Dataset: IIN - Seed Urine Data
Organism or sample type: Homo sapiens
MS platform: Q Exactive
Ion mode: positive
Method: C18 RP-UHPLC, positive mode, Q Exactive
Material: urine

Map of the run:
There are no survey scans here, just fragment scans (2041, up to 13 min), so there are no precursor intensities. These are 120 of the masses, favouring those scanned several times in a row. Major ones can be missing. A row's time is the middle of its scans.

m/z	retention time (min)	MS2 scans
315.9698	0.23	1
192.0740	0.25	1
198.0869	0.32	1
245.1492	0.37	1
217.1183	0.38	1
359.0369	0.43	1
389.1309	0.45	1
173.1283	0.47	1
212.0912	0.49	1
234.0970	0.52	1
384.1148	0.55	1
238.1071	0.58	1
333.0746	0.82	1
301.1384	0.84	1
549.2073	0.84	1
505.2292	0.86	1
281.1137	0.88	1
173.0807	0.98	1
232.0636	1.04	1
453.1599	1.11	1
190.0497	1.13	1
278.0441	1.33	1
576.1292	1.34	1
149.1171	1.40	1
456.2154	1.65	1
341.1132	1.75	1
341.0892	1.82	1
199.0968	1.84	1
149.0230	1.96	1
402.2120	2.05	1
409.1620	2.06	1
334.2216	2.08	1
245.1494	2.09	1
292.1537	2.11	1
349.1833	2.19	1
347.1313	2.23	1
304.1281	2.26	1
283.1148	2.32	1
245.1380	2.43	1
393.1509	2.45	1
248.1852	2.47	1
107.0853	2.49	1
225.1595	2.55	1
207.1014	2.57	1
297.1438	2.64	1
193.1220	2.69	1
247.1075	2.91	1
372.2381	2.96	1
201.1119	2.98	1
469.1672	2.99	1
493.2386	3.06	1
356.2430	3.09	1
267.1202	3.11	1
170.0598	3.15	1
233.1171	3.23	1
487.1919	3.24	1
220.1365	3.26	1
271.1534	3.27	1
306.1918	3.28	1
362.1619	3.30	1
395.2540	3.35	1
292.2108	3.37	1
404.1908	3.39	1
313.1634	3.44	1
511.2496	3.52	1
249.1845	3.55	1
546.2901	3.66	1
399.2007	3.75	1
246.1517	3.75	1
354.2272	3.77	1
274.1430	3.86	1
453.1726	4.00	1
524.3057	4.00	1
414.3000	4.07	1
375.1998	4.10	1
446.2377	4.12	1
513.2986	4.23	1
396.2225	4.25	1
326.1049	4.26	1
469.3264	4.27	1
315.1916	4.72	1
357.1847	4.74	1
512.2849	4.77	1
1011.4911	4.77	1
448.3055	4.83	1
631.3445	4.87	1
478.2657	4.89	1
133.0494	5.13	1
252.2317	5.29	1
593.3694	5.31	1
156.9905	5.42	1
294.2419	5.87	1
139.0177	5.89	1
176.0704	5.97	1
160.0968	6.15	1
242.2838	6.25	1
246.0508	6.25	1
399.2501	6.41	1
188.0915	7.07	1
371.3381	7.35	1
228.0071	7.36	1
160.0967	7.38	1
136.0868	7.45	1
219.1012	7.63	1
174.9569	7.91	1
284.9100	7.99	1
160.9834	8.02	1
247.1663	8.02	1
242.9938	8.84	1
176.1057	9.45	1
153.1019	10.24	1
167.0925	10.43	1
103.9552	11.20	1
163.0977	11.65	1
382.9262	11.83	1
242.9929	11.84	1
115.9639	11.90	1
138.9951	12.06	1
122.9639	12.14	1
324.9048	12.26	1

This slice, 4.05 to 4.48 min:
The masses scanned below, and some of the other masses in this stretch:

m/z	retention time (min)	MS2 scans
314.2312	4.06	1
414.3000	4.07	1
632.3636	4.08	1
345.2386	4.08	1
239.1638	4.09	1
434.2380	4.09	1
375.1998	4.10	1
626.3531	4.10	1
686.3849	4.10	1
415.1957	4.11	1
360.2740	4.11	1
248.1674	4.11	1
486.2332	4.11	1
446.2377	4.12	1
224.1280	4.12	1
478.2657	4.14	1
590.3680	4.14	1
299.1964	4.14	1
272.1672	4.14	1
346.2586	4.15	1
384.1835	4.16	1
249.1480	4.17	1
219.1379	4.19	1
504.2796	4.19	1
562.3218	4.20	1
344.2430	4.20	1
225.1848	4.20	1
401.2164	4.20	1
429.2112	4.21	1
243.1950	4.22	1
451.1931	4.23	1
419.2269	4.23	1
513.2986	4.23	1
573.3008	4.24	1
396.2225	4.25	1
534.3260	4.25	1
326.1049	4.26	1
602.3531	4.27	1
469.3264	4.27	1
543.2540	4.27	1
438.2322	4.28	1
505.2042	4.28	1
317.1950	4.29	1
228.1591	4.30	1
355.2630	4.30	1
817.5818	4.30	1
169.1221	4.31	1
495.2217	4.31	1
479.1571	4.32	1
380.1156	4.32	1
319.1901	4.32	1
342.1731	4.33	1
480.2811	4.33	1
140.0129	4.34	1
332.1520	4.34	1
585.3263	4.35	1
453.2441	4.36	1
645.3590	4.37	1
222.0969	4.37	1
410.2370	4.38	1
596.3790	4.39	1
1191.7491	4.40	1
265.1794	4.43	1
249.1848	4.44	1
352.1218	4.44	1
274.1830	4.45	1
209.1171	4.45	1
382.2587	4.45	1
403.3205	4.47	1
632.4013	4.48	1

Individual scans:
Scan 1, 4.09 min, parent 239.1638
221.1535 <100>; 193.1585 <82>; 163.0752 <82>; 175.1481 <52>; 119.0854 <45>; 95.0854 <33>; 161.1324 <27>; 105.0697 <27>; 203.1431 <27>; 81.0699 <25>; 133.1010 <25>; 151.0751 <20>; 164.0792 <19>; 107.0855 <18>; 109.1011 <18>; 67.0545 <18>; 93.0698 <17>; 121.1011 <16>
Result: Composition C14H23O3+; not identified further. (p = 1.00).
Peak assignments: 221.1535: C14H21O2+ (H2O lost); 203.1431: C14H19O+ (2 H2O lost); 193.1585: C13H21O+ (CH2O2 lost); 175.1481: C13H19+ (CH2O2 + H2O lost); 161.1324: C12H17+ (C2H6O3 lost); 151.0751: C9H11O2+ (C5H12O lost); 133.1010: C10H13+ (C4H10O3 lost); 121.1011: C9H13+ (C5H10O3 lost); 119.0854: C9H11+ (C5H12O3 lost); 109.1011: C8H13+ (C6H10O3 lost); 107.0855: C8H11+ (C6H12O3 lost); 105.0697: C8H9+ (C6H14O3 lost); 95.0854: C7H11+ (C7H12O3 lost); 93.0698: C7H9+ (C7H14O3 lost); 81.0699: C6H9+ (C8H14O3 lost); 67.0545: C5H7+ (C9H16O3 lost)

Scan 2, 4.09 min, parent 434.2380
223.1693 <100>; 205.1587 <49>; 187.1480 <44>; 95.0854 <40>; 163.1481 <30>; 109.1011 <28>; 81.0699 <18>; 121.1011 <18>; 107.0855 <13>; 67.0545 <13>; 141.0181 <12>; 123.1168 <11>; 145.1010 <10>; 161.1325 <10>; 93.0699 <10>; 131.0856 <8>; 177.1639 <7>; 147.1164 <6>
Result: C20H36NO9+; most likely C20H32O9 as [M+NH4]+. No structure assigned. (p = 0.99).
Peak assignments: 223.1693: C14H23O2+; 205.1587: C14H21O+; 187.1480: C14H19+; 177.1639: C13H21+; 163.1481: C12H19+; 161.1325: C12H17+; 147.1164: C11H15+; 145.1010: C11H13+; 141.0181: C6H5O4+; 131.0856: C10H11+; 123.1168: C9H15+; 121.1011: C9H13+; 109.1011: C8H13+; 107.0855: C8H11+; 95.0854: C7H11+; 93.0699: C7H9+; 81.0699: C6H9+; 67.0545: C5H7+

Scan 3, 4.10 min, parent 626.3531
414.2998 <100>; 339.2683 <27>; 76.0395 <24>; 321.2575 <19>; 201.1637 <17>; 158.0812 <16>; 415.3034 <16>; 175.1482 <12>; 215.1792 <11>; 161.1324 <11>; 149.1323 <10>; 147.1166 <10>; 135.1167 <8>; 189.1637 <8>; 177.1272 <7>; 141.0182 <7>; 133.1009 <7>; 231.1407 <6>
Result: C32H52NO11+; most likely C32H51NO11 as [M+H]+. No structure assigned. (p = 0.97). Class: Steroids and steroid derivatives.
Chance of each structure for C32H51NO11 [M+H]+: Glycochenodeoxycholic acid 3-glucuronide, CC(CCC(=O)NCC(=O)O)C1CCC2C3C(O)CC4CC(OC5OC(C(=O)O)C(O)C(O)C5O)CCC4(C)C3CCC12C: 0.17; CC(CCC(=O)NCC(=O)O)C1CCC2C3CCC4CC(OC5OC(C(=O)O)C(O)C(O)C5O)CCC4(C)C3CC(O)C12C (in silico): 0.12; other: 0.71
Peak assignments: 414.2998: C26H40NO3+; 339.2683: C24H35O+; 321.2575: C24H33+; 215.1792: C16H23+; 201.1637: C15H21+; 189.1637: C14H21+; 177.1272: C12H17O+; 175.1482: C13H19+; 161.1324: C12H17+; 158.0812: C7H12NO3+; 149.1323: C11H17+; 147.1166: C11H15+; 141.0182: C6H5O4+; 135.1167: C10H15+; 133.1009: C10H13+; 76.0395: C2H6NO2+

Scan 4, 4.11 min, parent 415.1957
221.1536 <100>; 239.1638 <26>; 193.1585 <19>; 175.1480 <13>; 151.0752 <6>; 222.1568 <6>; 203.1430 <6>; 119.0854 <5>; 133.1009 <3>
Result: C20H31O9+; most likely C20H30O9 as [M+H]+. No structure assigned. (p = 0.94).
Peak assignments: 239.1638: C14H23O3+ (C6H8O6 lost); 221.1536: C14H21O2+ (C6H10O7 lost); 203.1430: C14H19O+; 193.1585: C13H21O+; 175.1480: C13H19+; 151.0752: C9H11O2+; 119.0854: C9H11+

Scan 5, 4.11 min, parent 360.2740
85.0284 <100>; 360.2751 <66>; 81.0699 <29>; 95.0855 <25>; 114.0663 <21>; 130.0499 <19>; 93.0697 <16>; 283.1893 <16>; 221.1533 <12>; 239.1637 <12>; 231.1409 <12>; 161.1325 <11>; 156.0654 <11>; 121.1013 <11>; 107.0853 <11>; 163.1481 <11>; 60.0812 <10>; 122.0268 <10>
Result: Fragments are those of a acylcarnitine. Mass fits CAR 12:0;O, C19H37NO5, as [M+H]+. The places of the oxygens and of any double bond are not determined.
Peak assignments: 360.2751: precursor; 283.1893: C16H27O4+; 163.1481: C12H19+; 161.1325: C12H17+; 156.0654: C7H10NO3+; 130.0499: C5H8NO3+; 121.1013: C9H13+; 107.0853: C8H11+; 95.0855: C7H11+; 93.0697: C7H9+; 85.0284: C4H5O2+; 81.0699: C6H9+; 60.0812: C3H10N+

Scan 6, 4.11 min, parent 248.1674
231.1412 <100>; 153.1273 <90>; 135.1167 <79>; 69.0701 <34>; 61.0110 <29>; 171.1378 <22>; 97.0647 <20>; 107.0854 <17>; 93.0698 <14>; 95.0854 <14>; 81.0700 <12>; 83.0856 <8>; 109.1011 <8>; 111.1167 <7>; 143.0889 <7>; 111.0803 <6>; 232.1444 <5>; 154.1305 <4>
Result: Composition C12H26NO2S+; not identified further. (p = 0.98).
Peak assignments: 231.1412: C12H23O2S+ (NH3 lost); 171.1378: C10H19O2+ (C2H7NS lost); 153.1273: C10H17O+; 143.0889: C8H15S+ (C4H11NO2 lost); 135.1167: C10H15+; 111.1167: C8H15+ (C4H11NO2S lost); 111.0803: C7H11O+; 109.1011: C8H13+; 107.0854: C8H11+; 97.0647: C6H9O+; 95.0854: C7H11+; 93.0698: C7H9+; 83.0856: C6H11+ (C6H15NO2S lost); 81.0700: C6H9+; 69.0701: C5H9+ (C7H17NO2S lost); 61.0110: C2H5S+ (C10H21NO2 lost)

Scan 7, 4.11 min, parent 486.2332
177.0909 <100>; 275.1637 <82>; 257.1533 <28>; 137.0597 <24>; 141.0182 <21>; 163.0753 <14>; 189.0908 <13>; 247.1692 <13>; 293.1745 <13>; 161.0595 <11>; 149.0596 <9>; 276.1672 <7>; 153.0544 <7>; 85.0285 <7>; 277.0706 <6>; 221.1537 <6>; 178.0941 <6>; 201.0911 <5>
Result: C23H36NO10+; most likely C23H32O10 as [M+NH4]+. No structure assigned. (p = 0.98).
Peak assignments: 293.1745: C17H25O4+ (C6H11NO6 lost); 275.1637: C17H23O3+; 257.1533: C17H21O2+; 247.1692: C16H23O2+; 221.1537: C14H21O2+; 201.0911: C13H13O2+; 189.0908: C12H13O2+; 177.0909: C11H13O2+; 163.0753: C10H11O2+; 161.0595: C10H9O2+; 153.0544: C8H9O3+; 149.0596: C9H9O2+; 141.0182: C6H5O4+; 137.0597: C8H9O2+; 85.0285: C4H5O2+

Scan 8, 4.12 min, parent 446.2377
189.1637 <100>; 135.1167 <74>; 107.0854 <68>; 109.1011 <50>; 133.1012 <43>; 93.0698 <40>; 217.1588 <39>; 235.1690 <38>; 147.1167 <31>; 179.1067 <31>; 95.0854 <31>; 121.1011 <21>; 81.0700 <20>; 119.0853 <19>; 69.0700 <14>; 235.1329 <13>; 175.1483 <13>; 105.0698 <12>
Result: C21H36NO9+; most likely C21H32O9 as [M+NH4]+. No structure assigned. (p = 0.97). Class: Prenol lipids.
Peak assignments: 235.1690: C15H23O2+; 235.1329: C14H19O3+; 217.1588: C15H21O+; 189.1637: C14H21+; 179.1067: C11H15O2+; 175.1483: C13H19+; 147.1167: C11H15+; 135.1167: C10H15+; 133.1012: C10H13+; 121.1011: C9H13+; 119.0853: C9H11+; 109.1011: C8H13+; 107.0854: C8H11+; 105.0698: C8H9+; 95.0854: C7H11+; 93.0698: C7H9+; 81.0700: C6H9+; 69.0700: C5H9+

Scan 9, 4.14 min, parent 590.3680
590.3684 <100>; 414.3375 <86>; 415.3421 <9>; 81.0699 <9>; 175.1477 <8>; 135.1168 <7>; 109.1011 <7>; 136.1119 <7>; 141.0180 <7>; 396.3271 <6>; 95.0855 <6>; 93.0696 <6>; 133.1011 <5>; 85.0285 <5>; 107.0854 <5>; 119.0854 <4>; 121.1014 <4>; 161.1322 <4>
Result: C33H52NO8+; most likely C33H51NO8 as [M+H]+. No structure assigned. (p = 0.91). Class: Steroids and steroid derivatives.
Peak assignments: 590.3684: precursor; 414.3375: C27H44NO2+ (C6H8O6 lost); 396.3271: C27H42NO+ (C6H10O7 lost); 175.1477: C13H19+; 161.1322: C12H17+; 141.0180: C6H5O4+; 136.1119: C9H14N+; 135.1168: C10H15+; 133.1011: C10H13+; 121.1014: C9H13+; 119.0854: C9H11+; 109.1011: C8H13+; 107.0854: C8H11+; 95.0855: C7H11+; 93.0696: C7H9+; 85.0285: C4H5O2+; 81.0699: C6H9+

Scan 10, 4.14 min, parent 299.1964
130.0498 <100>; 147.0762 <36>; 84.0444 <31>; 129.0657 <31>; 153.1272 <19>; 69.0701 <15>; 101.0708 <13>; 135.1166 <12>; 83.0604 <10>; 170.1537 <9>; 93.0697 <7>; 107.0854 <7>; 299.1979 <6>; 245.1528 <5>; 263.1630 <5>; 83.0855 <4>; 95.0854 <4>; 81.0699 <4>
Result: Composition C15H27N2O4+; not identified further. (p = 1.00). Class: Carboxylic acids and derivatives.
Peak assignments: 299.1979: precursor; 170.1537: C10H20NO+ (C5H7NO3 lost); 153.1272: C10H17O+ (C5H10N2O3 lost); 147.0762: C5H11N2O3+ (C10H16O lost); 135.1166: C10H15+ (C5H12N2O4 lost); 130.0498: C5H8NO3+ (C10H19NO lost); 129.0657: C5H9N2O2+ (C10H18O2 lost); 107.0854: C8H11+ (C7H16N2O4 lost); 101.0708: C4H9N2O+ (C11H18O3 lost); 95.0854: C7H11+; 93.0697: C7H9+; 84.0444: C4H6NO+; 83.0855: C6H11+; 83.0604: C4H7N2+; 81.0699: C6H9+; 69.0701: C5H9+

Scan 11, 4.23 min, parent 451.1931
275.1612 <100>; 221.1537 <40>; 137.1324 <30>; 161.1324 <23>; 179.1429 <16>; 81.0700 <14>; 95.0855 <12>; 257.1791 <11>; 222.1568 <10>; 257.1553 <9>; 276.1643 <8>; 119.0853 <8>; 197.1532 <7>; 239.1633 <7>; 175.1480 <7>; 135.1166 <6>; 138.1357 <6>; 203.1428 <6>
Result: Ion formula probably C21H32NaO9+. (p = 0.63).
Peak assignments: 275.1612: C15H24NaO3+ (C6H8O6 lost); 239.1633: C14H23O3+; 221.1537: C14H21O2+; 203.1428: C14H19O+; 197.1532: C12H21O2+; 179.1429: C12H19O+; 175.1480: C13H19+; 161.1324: C12H17+; 137.1324: C10H17+; 135.1166: C10H15+; 119.0853: C9H11+; 95.0855: C7H11+; 81.0700: C6H9+

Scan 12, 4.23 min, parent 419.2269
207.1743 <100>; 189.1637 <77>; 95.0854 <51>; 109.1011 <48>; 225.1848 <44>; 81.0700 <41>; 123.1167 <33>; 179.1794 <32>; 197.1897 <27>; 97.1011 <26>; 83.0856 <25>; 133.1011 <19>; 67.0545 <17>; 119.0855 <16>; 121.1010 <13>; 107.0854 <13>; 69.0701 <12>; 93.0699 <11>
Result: C20H35O9+; most likely C20H34O9 as [M+H]+. No structure assigned. (p = 0.86).
Peak assignments: 225.1848: C14H25O2+ (C6H10O7 lost); 207.1743: C14H23O+; 197.1897: C13H25O+; 189.1637: C14H21+; 179.1794: C13H23+; 133.1011: C10H13+; 123.1167: C9H15+; 121.1010: C9H13+; 119.0855: C9H11+; 109.1011: C8H13+; 107.0854: C8H11+; 97.1011: C7H13+; 95.0854: C7H11+; 93.0699: C7H9+; 83.0856: C6H11+; 81.0700: C6H9+; 69.0701: C5H9+; 67.0545: C5H7+

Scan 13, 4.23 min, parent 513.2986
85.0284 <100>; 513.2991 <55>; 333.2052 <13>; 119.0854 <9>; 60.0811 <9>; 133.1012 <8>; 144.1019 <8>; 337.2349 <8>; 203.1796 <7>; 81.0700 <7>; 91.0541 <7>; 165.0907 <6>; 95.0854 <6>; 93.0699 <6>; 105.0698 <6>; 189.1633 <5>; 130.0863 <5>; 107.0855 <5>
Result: Ranked ion formulas (unconfirmed): C26H45N2O6S+, score 0.58. Under C26H45N2O6S+: fragments: 333.2052 C20H29O4+, 203.1796 C15H23+, 189.1633 C14H21+, 165.0907 C10H13O2+, 144.1019 C7H14NO2+, 133.1012 C10H13+, 130.0863 C6H12NO2+, 119.0854 C9H11+, 107.0855 C8H11+, 105.0698 C8H9+, 95.0854 C7H11+, 93.0699 C7H9+, 91.0541 C7H7+, 85.0284 C4H5O2+, 81.0700 C6H9+, 60.0811 C3H10N+.

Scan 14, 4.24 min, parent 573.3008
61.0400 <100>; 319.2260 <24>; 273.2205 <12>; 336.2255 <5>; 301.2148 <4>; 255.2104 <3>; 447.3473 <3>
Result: Ranked ion formulas (unconfirmed): C27H45N2O11+, score 0.32.

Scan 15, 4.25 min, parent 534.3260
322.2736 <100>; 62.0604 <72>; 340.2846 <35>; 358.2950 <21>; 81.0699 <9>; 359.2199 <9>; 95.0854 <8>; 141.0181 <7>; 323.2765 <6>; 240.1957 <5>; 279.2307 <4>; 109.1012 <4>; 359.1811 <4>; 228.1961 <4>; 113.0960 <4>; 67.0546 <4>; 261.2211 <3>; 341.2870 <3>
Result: C26H48NO10+; most likely C26H47NO10 as [M+H]+. No structure assigned. (p = 0.79).
Peak assignments: 358.2950: C20H40NO4+ (C6H8O6 lost); 340.2846: C20H38NO3+ (C6H10O7 lost); 322.2736: C20H36NO2+; 279.2307: C18H31O2+; 240.1957: C14H26NO2+; 228.1961: C13H26NO2+; 141.0181: C6H5O4+; 113.0960: C7H13O+; 109.1012: C8H13+; 95.0854: C7H11+; 81.0699: C6H9+; 62.0604: C2H8NO+

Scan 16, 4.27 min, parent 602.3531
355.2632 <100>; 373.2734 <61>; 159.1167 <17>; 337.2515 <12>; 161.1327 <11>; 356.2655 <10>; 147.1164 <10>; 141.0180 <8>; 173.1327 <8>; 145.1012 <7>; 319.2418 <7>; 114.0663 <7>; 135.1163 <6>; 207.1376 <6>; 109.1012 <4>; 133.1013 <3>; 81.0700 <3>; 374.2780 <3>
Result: Composition C30H52NO11+; not identified further.

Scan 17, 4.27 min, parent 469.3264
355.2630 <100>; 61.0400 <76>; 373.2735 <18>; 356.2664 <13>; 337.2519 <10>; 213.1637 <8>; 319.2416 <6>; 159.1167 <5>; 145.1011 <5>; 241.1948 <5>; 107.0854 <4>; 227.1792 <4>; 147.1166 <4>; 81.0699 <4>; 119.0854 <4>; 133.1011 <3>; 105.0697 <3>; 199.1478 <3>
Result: C25H45N2O6+; most likely C25H41NO6 as [M+NH4]+. No structure assigned. (p = 0.84).
Chance of each structure for C25H41NO6 [M+NH4]+: CC(CCC(=O)O)C1CCC2C3C(O)CC4CC(OC(N)=O)CCC4(C)C3CC(O)C12C (in silico): 0.22; other: 0.78
Peak assignments: 373.2735: C24H37O3+; 355.2630: C24H35O2+; 337.2519: C24H33O+; 319.2416: C24H31+; 241.1948: C18H25+; 227.1792: C17H23+; 213.1637: C16H21+; 159.1167: C12H15+; 147.1166: C11H15+; 145.1011: C11H13+; 107.0854: C8H11+

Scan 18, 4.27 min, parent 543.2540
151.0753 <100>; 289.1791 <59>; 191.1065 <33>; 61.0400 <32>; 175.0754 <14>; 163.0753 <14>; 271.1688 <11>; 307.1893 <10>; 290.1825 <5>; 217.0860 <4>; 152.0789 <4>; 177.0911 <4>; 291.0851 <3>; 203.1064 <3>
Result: Ranked ion formulas (unconfirmed): C25H39N2O11+, score 0.44.

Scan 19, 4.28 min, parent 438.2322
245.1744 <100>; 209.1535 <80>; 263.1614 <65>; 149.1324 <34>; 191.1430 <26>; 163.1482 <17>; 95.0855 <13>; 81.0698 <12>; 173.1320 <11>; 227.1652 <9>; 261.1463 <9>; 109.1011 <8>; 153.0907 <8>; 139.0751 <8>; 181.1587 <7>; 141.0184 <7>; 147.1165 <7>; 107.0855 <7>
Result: C19H36NO10+; most likely C19H32O10 as [M+NH4]+. No structure assigned. A better scan would help confirm this. (p = 0.88).
Peak assignments: 245.1744: C13H25O4+ (C6H11NO6 lost); 209.1535: C13H21O2+; 191.1430: C13H19O+; 181.1587: C12H21O+; 173.1320: C13H17+; 163.1482: C12H19+; 153.0907: C9H13O2+; 149.1324: C11H17+; 147.1165: C11H15+; 141.0184: C6H5O4+; 139.0751: C8H11O2+; 109.1011: C8H13+; 107.0855: C8H11+; 95.0855: C7H11+; 81.0698: C6H9+

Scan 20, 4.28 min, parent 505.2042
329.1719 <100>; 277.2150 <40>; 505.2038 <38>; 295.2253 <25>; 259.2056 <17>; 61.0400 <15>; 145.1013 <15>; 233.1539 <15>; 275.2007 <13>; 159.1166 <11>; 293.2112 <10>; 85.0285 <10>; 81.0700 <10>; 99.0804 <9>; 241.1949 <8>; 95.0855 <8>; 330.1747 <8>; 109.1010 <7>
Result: C24H34NaO10+; most likely C24H34O10 as [M+Na]+. No structure assigned. (p = 0.79).
Peak assignments: 505.2038: precursor; 329.1719: C18H26NaO4+ (C6H8O6 lost); 293.2112: C18H29O3+; 277.2150: C18H29O2+; 275.2007: C18H27O2+; 259.2056: C18H27O+; 241.1949: C18H25+; 233.1539: C15H21O2+; 159.1166: C12H15+; 145.1013: C11H13+; 109.1010: C8H13+; 99.0804: C6H11O+; 95.0855: C7H11+; 85.0285: C4H5O2+; 81.0700: C6H9+

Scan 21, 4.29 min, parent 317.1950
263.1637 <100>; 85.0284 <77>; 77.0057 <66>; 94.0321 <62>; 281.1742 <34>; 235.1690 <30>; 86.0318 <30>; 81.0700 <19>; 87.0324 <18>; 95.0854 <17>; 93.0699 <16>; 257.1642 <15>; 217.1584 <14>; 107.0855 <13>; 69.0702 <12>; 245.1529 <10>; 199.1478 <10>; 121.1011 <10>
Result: C16H29O6+; most likely C16H28O6 as [M+H]+. No structure assigned. A better scan would help confirm this. (p = 0.76).
Peak assignments: 281.1742: C16H25O4+ (2 H2O lost); 263.1637: C16H23O3+ (3 H2O lost); 245.1529: C16H21O2+; 235.1690: C15H23O2+; 217.1584: C15H21O+; 199.1478: C15H19+; 121.1011: C9H13+ (C7H16O6 lost); 107.0855: C8H11+; 95.0854: C7H11+; 93.0699: C7H9+; 85.0284: C4H5O2+; 81.0700: C6H9+; 69.0702: C5H9+

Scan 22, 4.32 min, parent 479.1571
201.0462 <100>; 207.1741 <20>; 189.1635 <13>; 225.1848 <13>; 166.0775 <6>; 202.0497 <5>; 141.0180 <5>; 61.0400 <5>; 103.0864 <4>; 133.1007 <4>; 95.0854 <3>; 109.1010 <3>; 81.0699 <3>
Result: Ranked ion formulas (unconfirmed): C22H28N2O8P+, score 0.33.

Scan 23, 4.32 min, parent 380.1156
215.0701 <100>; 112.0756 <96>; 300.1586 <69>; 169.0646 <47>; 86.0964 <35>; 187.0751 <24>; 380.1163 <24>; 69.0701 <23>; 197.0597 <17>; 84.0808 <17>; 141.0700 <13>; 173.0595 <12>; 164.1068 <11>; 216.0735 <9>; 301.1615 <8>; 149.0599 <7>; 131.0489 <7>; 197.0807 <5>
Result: C18H22NO6S+; most likely C18H21NO6S as [M+H]+. No structure assigned. (p = 0.72).
Chance of each structure for C18H21NO6S [M+H]+: O=C(C=CC=CC=Cc1ccc(OS(=O)(=O)O)c(O)c1)N1CCCCC1 (in silico): 0.05; O=C(C=CC=CC=Cc1ccc(O)c(OS(=O)(=O)O)c1)N1CCCCC1 (in silico): 0.05; other: 0.90
Peak assignments: 380.1163: precursor; 300.1586: C18H22NO3+ (SO3 lost); 215.0701: C13H11O3+ (C5H11NO3S lost); 197.0807: C10H13O4+ (C8H9NO2S lost); 197.0597: C13H9O2+ (C5H13NO4S lost); 187.0751: C12H11O2+ (C6H11NO4S lost); 173.0595: C11H9O2+; 169.0646: C12H9O+; 164.1068: C10H14NO+; 149.0599: C9H9O2+; 141.0700: C11H9+; 131.0489: C9H7O+; 112.0756: C6H10NO+; 86.0964: C5H12N+; 84.0808: C5H10N+; 69.0701: C5H9+

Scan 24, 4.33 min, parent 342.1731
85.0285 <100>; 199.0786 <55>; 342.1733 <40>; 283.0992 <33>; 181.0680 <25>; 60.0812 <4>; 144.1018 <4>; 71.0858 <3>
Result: Ion formula probably C17H28NO4S+. A better scan would help confirm this. (p = 0.89).
Peak assignments: 342.1733: precursor; 283.0992: C14H19O4S+ (C3H9N lost); 199.0786: C10H15O2S+ (C7H13NO2 lost); 181.0680: C10H13OS+ (C7H15NO3 lost); 85.0285: C4H5O2+; 60.0812: C3H10N+

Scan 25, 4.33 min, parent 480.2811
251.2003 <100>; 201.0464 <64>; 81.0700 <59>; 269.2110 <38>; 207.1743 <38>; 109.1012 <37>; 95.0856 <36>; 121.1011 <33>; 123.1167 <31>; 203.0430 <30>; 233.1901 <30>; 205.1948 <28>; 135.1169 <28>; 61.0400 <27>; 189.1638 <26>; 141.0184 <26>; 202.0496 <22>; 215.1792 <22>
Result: Ion formula probably C22H42NO10+. A better scan would help confirm this. (p = 0.64).
Peak assignments: 269.2110: C16H29O3+; 251.2003: C16H27O2+; 233.1901: C16H25O+; 215.1792: C16H23+; 207.1743: C14H23O+; 205.1948: C15H25+; 203.0430: C7H9NO6+•; 189.1638: C14H21+; 141.0184: C6H5O4+; 135.1169: C10H15+; 123.1167: C9H15+; 121.1011: C9H13+; 109.1012: C8H13+; 95.0856: C7H11+; 81.0700: C6H9+

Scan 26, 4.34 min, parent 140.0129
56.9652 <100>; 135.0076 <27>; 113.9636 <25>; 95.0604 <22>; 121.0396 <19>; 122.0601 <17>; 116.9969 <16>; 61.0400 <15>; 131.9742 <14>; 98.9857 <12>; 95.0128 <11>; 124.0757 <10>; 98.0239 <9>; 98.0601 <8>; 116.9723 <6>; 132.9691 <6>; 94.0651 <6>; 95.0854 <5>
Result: Unassigned.

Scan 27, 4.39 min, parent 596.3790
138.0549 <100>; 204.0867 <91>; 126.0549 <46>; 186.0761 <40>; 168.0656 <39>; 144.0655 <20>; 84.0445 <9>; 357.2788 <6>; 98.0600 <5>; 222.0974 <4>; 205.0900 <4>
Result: Tentatively CC(=O)NC1C(OC2CC3C4CCC(C(C)CCC(=O)O)C4(C)CCC3C3(C)CCC(O)CC23)OC(CO)C(O)C1O or a related isomer (C32H53NO9, [M+H]+). (p = 0.52). Class: Steroids and steroid derivatives.
Chance of each structure for C32H53NO9 [M+H]+: CC(=O)NC1C(OC2CC3C4CCC(C(C)CCC(=O)O)C4(C)CCC3C3(C)CCC(O)CC23)OC(CO)C(O)C1O: 0.11; CC(=O)NC1C(OC2CCC3(C)C(C2)CC(O)C2C3CCC3(C)C(C(C)CCC(=O)O)CCC23)OC(CO)C(O)C1O: 0.08; CC(=O)NC1C(OC2CC3CC(O)CCC3(C)C3CCC4(C)C(C(C)CCC(=O)O)CCC4C23)OC(CO)C(O)C1O: 0.05; CC(=O)NC1C(OC2CCC3(C)C(CCC4C3CC(O)C3(C)C(C(C)CCC(=O)O)CCC43)C2)OC(CO)C(O)C1O: 0.05; CC(=O)NC1C(OC2CCC3(C)C(C2)C(O)CC2C4CCC(C(C)CCC(=O)O)C4(C)CCC23)OC(CO)C(O)C1O: 0.04; other: 0.67
Peak assignments: 357.2788: C24H37O2+; 204.0867: C8H14NO5+; 186.0761: C8H12NO4+; 168.0656: C8H10NO3+; 144.0655: C6H10NO3+; 138.0549: C7H8NO2+; 126.0549: C6H8NO2+; 98.0600: C5H8NO+; 84.0445: C4H6NO+

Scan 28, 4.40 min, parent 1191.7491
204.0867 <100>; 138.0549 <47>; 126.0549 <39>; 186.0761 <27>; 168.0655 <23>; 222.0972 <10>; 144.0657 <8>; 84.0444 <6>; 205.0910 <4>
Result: Appears at about the same time as scan 27, and the two masses fit one molecule, C32H53NO9, as [M+H]+ there and [2M+H]+ here. Tentatively CC(=O)NC1C(OC2CC3C4CCC(C(C)CCC(=O)O)C4(C)CCC3C3(C)CCC(O)CC23)OC(CO)C(O)C1O or a related isomer (C32H53NO9, [2M+H]+). (p = 0.51). Class: Steroids and steroid derivatives. This ion alone may not settle the call.
Peak assignments: 222.0972: C8H16NO6+; 204.0867: C8H14NO5+; 186.0761: C8H12NO4+; 168.0655: C8H10NO3+; 144.0657: C6H10NO3+; 138.0549: C7H8NO2+; 126.0549: C6H8NO2+; 84.0444: C4H6NO+

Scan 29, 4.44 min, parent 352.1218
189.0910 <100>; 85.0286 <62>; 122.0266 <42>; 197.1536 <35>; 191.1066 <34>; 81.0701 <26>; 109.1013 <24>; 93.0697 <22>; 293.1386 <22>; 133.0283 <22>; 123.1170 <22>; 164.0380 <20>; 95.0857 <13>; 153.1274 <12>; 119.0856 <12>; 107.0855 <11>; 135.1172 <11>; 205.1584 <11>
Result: Low-mass fragments fit 153.1274 C10H17O+, 135.1172 C10H15+, 123.1170 C9H15+, 119.0856 C9H11+, 109.1013 C8H13+, 107.0855 C8H11+, 95.0857 C7H11+, 93.0697 C7H9+, 85.0286 C4H5O2+, 81.0701 C6H9+. Ranked ion formulas (unconfirmed): C17H22NO5S+, score 0.42.

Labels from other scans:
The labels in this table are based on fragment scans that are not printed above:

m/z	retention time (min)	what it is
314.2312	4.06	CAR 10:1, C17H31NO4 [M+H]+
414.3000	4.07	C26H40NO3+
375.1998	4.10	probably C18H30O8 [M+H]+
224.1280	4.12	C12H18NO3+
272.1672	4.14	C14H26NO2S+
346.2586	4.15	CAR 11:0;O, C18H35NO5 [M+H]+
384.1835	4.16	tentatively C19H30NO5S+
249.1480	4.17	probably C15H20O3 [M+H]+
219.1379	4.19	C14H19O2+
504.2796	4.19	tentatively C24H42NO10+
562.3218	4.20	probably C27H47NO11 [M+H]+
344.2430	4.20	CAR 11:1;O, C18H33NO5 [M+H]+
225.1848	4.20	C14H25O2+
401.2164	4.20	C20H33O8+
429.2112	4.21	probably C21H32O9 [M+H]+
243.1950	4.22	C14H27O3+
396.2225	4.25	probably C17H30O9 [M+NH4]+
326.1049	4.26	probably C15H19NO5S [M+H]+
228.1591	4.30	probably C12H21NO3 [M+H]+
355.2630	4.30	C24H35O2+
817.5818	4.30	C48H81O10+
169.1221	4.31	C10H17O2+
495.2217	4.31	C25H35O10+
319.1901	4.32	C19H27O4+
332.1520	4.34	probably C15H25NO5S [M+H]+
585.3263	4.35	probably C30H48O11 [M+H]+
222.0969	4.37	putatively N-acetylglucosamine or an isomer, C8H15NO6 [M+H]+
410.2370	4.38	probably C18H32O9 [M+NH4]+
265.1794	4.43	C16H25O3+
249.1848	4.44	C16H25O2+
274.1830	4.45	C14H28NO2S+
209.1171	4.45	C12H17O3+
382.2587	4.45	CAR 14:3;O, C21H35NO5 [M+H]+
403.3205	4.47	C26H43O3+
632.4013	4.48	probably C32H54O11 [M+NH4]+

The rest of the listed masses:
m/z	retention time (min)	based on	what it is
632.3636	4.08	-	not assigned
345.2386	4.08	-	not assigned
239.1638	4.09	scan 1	C14H23O3+
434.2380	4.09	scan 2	probably C20H32O9 [M+NH4]+
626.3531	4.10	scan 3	probably C32H51NO11 [M+H]+
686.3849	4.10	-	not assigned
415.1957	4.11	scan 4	probably C20H30O9 [M+H]+
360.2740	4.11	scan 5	CAR 12:0;O, C19H37NO5 [M+H]+
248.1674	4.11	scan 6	C12H26NO2S+
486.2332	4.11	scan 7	probably C23H32O10 [M+NH4]+
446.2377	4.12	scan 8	probably C21H32O9 [M+NH4]+
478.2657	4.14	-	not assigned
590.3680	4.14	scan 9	probably C33H51NO8 [M+H]+
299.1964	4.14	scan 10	C15H27N2O4+
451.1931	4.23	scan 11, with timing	probably [M+Na]+ of the molecule that gives 429.2112 (C21H32O9)
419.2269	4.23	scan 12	probably C20H34O9 [M+H]+
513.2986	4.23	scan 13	not assigned
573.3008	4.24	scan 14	not assigned
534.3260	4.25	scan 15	probably C26H47NO10 [M+H]+
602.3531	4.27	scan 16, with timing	probably [M+NH4]+ of the molecule that gives 585.3263 (C30H48O11)
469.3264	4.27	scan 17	probably C25H41NO6 [M+NH4]+
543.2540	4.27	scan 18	not assigned
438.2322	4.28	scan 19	probably C19H32O10 [M+NH4]+
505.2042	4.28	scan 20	probably C24H34O10 [M+Na]+
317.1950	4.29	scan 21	probably C16H28O6 [M+H]+
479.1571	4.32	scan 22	not assigned
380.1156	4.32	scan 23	probably C18H21NO6S [M+H]+
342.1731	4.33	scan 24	tentatively C17H28NO4S+
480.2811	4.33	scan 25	tentatively C22H42NO10+
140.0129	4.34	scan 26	not assigned
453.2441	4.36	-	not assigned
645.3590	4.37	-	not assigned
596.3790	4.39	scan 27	tentatively CC(=O)NC1C(OC2CC3C4CCC(C(C)CCC(=O)O)C4(C)CCC3C3(C)CCC(O)CC23)OC(CO)C(O)C1O or an isomer, C32H53NO9 [M+H]+
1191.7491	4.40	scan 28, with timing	probably [2M+H]+ of the molecule that gives 596.3790 (C32H53NO9)
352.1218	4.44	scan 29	not assigned

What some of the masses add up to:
- At 4.21 min, 2 masses probably come from one molecule, C21H32O9: 429.2112 [M+H]+ and 451.1931 [M+Na]+.
- At 4.35 min, 2 masses probably come from one molecule, C30H48O11: 585.3263 [M+H]+ and 602.3531 [M+NH4]+.
- At 4.39 min, 2 masses probably come from one molecule, tentatively CC(=O)NC1C(OC2CC3C4CCC(C(C)CCC(=O)O)C4(C)CCC3C3(C)CCC(O)CC23)OC(CO)C(O)C1O or an isomer (C32H53NO9): 596.3790 [M+H]+ and 1191.7491 [2M+H]+.